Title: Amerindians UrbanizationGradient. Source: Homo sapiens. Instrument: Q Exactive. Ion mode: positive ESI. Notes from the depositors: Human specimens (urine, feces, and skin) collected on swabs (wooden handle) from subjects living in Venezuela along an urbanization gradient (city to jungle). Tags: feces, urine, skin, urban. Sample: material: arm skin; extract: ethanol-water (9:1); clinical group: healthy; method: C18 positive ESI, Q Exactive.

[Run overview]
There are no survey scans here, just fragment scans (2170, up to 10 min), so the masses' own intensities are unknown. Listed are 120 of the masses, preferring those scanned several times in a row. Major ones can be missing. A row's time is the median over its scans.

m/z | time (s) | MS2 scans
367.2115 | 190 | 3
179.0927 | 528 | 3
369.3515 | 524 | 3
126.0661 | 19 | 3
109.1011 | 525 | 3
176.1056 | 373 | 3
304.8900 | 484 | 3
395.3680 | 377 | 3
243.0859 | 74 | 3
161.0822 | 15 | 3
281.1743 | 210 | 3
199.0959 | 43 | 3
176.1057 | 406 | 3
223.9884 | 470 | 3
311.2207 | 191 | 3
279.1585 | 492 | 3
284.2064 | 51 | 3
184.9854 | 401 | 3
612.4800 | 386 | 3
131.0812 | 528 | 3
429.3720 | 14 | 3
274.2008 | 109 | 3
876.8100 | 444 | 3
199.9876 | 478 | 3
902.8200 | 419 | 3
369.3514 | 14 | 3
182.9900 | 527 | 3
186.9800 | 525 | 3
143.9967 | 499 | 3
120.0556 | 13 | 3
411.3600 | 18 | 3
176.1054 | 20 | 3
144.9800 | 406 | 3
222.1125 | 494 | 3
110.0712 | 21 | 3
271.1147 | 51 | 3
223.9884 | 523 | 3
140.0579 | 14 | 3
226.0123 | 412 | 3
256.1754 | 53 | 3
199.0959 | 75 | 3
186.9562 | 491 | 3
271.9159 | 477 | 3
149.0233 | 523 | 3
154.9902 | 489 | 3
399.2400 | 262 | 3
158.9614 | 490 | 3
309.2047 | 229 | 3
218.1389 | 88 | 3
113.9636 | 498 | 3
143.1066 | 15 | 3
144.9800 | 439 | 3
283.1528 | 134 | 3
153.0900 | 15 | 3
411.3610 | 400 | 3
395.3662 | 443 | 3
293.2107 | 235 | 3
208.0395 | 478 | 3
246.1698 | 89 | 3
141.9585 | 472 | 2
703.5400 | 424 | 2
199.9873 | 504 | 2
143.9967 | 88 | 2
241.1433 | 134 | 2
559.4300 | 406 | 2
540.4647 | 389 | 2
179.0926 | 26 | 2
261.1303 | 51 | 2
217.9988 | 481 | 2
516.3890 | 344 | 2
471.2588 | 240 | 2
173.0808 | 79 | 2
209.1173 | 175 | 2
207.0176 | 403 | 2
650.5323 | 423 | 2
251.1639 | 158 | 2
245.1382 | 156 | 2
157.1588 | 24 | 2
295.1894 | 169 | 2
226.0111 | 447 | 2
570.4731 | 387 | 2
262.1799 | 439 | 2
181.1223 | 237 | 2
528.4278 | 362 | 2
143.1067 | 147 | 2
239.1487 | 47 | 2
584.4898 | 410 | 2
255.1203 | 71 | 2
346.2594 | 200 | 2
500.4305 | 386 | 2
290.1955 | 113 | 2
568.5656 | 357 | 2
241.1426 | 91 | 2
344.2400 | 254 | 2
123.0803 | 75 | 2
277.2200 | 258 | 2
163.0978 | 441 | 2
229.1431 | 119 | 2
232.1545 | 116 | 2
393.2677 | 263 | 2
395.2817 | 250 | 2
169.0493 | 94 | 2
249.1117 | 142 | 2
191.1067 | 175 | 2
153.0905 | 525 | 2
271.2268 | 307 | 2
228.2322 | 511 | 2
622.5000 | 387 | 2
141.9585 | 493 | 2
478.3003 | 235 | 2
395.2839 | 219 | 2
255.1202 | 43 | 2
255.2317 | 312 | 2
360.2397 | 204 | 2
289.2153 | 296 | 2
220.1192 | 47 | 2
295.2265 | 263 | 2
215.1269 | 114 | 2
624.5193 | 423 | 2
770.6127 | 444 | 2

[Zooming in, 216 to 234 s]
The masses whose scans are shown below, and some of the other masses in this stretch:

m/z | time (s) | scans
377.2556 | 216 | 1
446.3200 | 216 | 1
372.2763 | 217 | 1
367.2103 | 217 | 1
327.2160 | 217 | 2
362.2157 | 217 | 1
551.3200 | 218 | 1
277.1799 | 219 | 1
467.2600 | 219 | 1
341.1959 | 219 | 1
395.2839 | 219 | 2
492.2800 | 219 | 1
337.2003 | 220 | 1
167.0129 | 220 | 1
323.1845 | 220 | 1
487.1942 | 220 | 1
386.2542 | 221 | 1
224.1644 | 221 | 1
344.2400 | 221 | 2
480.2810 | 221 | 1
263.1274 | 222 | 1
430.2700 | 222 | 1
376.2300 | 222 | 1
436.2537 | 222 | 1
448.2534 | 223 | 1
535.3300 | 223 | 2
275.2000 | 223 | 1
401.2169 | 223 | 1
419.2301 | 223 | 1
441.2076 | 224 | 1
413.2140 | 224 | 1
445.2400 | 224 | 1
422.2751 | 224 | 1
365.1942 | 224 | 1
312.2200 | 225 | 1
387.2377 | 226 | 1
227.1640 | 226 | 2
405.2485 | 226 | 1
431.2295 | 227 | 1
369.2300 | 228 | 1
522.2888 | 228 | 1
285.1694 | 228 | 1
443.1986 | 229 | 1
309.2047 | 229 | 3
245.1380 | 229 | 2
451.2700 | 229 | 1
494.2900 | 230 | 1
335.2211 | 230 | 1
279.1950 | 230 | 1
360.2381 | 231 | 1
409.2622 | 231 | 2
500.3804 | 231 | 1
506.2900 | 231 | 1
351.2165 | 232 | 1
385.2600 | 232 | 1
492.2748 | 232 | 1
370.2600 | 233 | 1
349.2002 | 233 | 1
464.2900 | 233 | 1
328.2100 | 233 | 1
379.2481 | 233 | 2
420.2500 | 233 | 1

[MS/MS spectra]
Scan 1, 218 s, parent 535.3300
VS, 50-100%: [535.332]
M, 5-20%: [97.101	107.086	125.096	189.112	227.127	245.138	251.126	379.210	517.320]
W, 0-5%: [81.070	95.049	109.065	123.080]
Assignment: Tentative composition C26H48NO10+. What was isolated is the M+1 isotope of that ion. Estimated probability 0.78.

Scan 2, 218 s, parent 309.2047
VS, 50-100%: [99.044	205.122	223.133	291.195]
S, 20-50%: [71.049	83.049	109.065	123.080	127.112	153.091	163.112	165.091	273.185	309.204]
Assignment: Composition C18H29O4+; not identified further. Estimated probability 0.99.

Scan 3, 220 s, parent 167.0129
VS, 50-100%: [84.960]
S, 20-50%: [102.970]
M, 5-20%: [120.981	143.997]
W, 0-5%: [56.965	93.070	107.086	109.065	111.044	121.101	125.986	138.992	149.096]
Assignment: Reads as inorganic or metal-containing ion. Estimated probability 0.80.

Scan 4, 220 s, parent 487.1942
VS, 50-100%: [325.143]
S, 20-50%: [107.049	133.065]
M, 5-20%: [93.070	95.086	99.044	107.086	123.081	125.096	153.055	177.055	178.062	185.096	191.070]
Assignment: Tentative composition C24H32NaO9+. Another ion of the same compound would help confirm this. Estimated probability 0.63.

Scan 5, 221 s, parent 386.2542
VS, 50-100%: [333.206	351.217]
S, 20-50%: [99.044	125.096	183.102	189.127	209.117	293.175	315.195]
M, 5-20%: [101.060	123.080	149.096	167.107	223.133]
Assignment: Tentative composition C20H36NO6+. Estimated probability 0.85.

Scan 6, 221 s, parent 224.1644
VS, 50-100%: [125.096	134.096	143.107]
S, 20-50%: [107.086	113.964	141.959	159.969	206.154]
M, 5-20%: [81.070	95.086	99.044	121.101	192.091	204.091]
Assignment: Fragment formulas: 206.154 C13H20NO+, 143.107 C8H15O2+, 107.086 C8H11+, 99.044 C5H7O2+, 95.086 C7H11+, 81.070 C6H9+. Composition C13H22NO2+; not identified further. Estimated probability 1.00.

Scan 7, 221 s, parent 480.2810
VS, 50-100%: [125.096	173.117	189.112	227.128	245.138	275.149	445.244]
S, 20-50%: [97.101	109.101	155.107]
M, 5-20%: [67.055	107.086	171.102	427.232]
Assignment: Assigned ions: 275.149 C13H23O6+, 245.138 C12H21O5+, 227.128 C12H19O4+, 173.117 C9H17O3+. Tentative composition C22H42NO10+.

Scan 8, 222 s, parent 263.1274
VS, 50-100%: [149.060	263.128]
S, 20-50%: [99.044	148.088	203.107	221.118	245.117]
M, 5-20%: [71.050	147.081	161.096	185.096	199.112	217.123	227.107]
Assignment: Composition C15H19O4+; not identified further. Estimated probability 1.00.

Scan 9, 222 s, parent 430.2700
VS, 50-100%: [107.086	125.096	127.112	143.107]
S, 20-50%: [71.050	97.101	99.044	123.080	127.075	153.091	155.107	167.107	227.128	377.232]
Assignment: Tentative composition C24H36N3O4+. A better scan would help confirm this. Estimated probability 0.70.

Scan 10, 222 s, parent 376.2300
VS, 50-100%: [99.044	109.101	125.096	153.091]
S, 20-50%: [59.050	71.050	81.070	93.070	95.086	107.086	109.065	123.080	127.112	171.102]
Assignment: Candidate ion formulas, none certain: C16H35NNaO7+ 0.76. Top candidate: [M+Na]+ of C16H35NO7. Low-mass fragments fit 171.102 C9H15O3+, 109.101 C8H13+, 107.086 C8H11+, 71.050 C4H7O+, 59.050 C3H7O+.

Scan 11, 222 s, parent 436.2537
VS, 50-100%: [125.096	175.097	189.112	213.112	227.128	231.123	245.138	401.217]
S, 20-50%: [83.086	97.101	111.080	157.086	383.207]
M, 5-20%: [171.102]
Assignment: Assigned ions: 401.217 C20H33O8+, 245.138 C12H21O5+, 231.123 C11H19O5+, 227.128 C12H19O4+, 213.112 C11H17O4+, 189.112 C9H17O4+. Tentative composition C20H38NO9+.

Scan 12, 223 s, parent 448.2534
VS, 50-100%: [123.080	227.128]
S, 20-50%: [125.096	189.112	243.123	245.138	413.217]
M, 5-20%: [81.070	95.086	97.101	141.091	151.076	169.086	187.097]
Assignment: Tentative composition C21H38NO9+.

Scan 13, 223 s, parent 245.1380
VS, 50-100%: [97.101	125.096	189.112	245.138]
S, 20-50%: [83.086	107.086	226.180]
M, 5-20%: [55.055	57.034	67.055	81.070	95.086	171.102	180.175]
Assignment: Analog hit: Diethyl 2-methyl-3-oxosuccinate | CCOC(=O)C(=O)C(C)C(=O)OCC | [M+H]+ | delta +42.0470 | +C3H6. 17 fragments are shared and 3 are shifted. Formula C12H20O5, [M+H]+. Treat the relationship as a lead only.

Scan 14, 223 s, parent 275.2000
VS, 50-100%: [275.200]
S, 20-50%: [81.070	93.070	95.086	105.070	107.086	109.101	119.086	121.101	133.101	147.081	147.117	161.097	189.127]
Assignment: Composition C18H27O2+; not identified further. Estimated probability 1.00.

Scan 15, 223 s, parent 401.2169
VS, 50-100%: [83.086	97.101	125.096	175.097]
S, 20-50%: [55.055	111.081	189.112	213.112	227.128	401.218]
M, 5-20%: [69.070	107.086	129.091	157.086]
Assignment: Tentative composition C20H33O8+. Estimated probability 0.70.

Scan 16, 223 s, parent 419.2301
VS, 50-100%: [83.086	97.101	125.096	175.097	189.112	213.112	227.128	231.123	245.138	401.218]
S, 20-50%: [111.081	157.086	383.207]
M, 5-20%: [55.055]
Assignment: Candidate ion formulas, none certain: C21H31N4O5+ 0.14. Low-mass fragments fit 157.086 C8H13O3+, 97.101 C7H13+, 83.086 C6H11+, 55.055 C4H7+.

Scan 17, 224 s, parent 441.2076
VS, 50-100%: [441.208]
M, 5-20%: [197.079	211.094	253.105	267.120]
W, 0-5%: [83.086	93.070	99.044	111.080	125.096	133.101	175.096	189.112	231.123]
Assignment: Tentative composition C20H34NaO9+.

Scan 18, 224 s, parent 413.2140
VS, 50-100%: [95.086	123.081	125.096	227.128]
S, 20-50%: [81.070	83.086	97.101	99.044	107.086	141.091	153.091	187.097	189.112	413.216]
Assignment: Candidate ion formulas, none certain: C19H34NaO8+ 0.22. Low-mass fragments fit 107.086 C8H11+, 97.101 C7H13+, 95.086 C7H11+, 83.086 C6H11+, 81.070 C6H9+.

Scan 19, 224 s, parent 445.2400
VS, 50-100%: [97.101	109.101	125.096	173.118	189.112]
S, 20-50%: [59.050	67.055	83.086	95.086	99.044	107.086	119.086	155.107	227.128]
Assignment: C22H37O9+; most likely C22H36O9 as [M+H]+. No structure assigned. Estimated probability 0.71.

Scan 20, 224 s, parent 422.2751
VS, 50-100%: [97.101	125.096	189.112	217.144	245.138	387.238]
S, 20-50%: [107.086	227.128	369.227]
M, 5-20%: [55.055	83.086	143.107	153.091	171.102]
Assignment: Assigned product ions: 245.138 C12H21O5+, 217.144 C11H21O4+, 189.112 C9H17O4+. Tentative composition C20H40NO8+.

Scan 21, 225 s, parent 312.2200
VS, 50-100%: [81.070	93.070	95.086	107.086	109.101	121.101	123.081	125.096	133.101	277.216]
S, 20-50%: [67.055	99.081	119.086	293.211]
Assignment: Low-mass fragments fit 109.101 C8H13+, 107.086 C8H11+, 95.086 C7H11+, 93.070 C7H9+, 81.070 C6H9+.

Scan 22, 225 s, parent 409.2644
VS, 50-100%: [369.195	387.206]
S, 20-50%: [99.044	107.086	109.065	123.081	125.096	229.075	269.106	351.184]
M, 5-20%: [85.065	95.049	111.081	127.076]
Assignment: Low-mass fragments fit 127.076 C7H11O2+, 111.081 C7H11O+, 109.065 C7H9O+, 107.086 C8H11+.

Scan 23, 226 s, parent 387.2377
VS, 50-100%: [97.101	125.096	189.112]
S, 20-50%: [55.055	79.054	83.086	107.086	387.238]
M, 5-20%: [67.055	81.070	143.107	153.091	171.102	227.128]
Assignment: Assigned product ions: 189.112 C9H17O4+, 107.086 C8H11+, 97.101 C7H13+, 83.086 C6H11+, 79.054 C6H7+, 55.055 C4H7+. Composition C20H35O7+; not identified further. Estimated probability 1.00.

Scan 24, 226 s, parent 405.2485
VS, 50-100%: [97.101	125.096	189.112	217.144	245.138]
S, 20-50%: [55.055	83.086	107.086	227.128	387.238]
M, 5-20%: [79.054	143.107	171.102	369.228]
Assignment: Tentative composition C20H37O8+.

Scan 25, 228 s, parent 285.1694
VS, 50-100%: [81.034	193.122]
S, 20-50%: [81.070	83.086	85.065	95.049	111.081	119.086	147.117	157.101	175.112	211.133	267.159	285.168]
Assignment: Assigned product ions: 211.133 C12H19O3+, 193.122 C12H17O2+, 147.117 C11H15+, 95.049 C6H7O+, 83.086 C6H11+, 81.034 C5H5O+. Composition C15H25O5+; not identified further. Estimated probability 1.00. Class: Fatty Acyls.

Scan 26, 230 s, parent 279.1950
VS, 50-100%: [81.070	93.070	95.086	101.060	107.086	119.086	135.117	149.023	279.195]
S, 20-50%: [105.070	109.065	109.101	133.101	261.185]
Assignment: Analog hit: FA 18:4 | [M+H]+ | delta +1.9793 | +O -CH2. (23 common, 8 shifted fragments) Ion C17H27O3+, neutral C17H26O3. The formula is firmer than the structure.

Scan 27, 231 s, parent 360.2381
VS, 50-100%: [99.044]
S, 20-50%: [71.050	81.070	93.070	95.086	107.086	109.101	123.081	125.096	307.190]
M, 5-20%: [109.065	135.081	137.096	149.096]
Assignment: Peaks explained: 109.101 C8H13+, 107.086 C8H11+, 99.044 C5H7O2+, 95.086 C7H11+, 81.070 C6H9+, 71.050 C4H7O+. C18H34NO6+; most likely C18H30O6 as [M+NH4]+. No structure assigned. Estimated probability 0.97.

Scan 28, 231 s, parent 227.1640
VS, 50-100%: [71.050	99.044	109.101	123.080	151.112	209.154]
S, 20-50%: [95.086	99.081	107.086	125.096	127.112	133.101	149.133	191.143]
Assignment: Fragments: 209.154 C13H21O2+, 151.112 C10H15O+, 109.101 C8H13+, 107.086 C8H11+, 99.044 C5H7O2+, 71.050 C4H7O+. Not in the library, but it fragments like Walleminone (C=C1CC(O)C(O)C(C)C(=O)CC2C1CC2(C)C) offset by -26.0157 = -C2H2. (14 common, 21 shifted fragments) So [M+H]+ of C13H22O3. Treat the relationship as a lead only.

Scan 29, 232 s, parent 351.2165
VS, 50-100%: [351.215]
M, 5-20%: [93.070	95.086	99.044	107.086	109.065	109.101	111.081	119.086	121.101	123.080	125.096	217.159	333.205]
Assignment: Composition C20H31O5+; not identified further. Estimated probability 0.99.

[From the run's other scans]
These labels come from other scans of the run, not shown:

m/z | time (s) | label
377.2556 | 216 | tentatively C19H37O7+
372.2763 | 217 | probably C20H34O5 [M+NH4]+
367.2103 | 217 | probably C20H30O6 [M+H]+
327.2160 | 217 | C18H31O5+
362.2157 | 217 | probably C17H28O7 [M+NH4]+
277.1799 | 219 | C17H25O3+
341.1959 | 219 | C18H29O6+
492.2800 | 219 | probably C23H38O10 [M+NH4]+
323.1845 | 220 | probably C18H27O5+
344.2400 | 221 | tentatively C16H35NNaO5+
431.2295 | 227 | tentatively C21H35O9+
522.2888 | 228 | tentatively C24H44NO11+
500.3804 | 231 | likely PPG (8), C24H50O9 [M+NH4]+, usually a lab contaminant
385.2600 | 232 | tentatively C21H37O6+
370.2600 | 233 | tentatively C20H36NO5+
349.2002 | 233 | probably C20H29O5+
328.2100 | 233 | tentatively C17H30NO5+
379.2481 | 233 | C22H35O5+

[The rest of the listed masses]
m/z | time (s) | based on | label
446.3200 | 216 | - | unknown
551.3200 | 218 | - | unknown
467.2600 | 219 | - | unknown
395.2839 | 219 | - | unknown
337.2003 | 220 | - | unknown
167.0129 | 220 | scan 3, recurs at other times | probably an inorganic or metal-containing ion (perhaps background, or a peak's tail)
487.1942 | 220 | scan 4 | tentatively C24H32NaO9+
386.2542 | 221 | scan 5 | tentatively C20H36NO6+
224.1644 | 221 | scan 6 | C13H22NO2+
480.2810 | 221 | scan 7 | tentatively C22H42NO10+
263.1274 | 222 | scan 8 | C15H19O4+
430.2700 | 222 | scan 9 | tentatively C24H36N3O4+
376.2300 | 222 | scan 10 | unknown
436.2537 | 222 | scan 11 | tentatively C20H38NO9+
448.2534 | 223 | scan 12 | tentatively C21H38NO9+
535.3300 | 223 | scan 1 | perhaps an isotope peak of C26H48NO10+
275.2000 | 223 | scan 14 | C18H27O2+
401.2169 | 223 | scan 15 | tentatively C20H33O8+
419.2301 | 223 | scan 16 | unknown
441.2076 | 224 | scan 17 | tentatively C20H34NaO9+
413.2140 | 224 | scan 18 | unknown
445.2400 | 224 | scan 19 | probably C22H36O9 [M+H]+
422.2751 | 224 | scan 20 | tentatively C20H40NO8+
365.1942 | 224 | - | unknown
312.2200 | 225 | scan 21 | unknown
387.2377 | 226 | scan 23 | C20H35O7+
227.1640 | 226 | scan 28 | probably C13H22O3 [M+H]+
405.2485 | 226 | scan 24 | tentatively C20H37O8+
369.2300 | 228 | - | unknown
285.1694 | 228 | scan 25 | C15H25O5+
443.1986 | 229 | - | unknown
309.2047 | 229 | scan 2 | C18H29O4+
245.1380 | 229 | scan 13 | probably C12H20O5 [M+H]+
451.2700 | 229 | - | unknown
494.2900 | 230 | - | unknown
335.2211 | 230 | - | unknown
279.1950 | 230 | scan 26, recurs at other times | probably C17H26O3 [M+H]+ (perhaps background, or a peak's tail)
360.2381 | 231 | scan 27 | probably C18H30O6 [M+NH4]+
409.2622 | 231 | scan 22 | unknown
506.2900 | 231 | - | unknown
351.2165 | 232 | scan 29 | C20H31O5+
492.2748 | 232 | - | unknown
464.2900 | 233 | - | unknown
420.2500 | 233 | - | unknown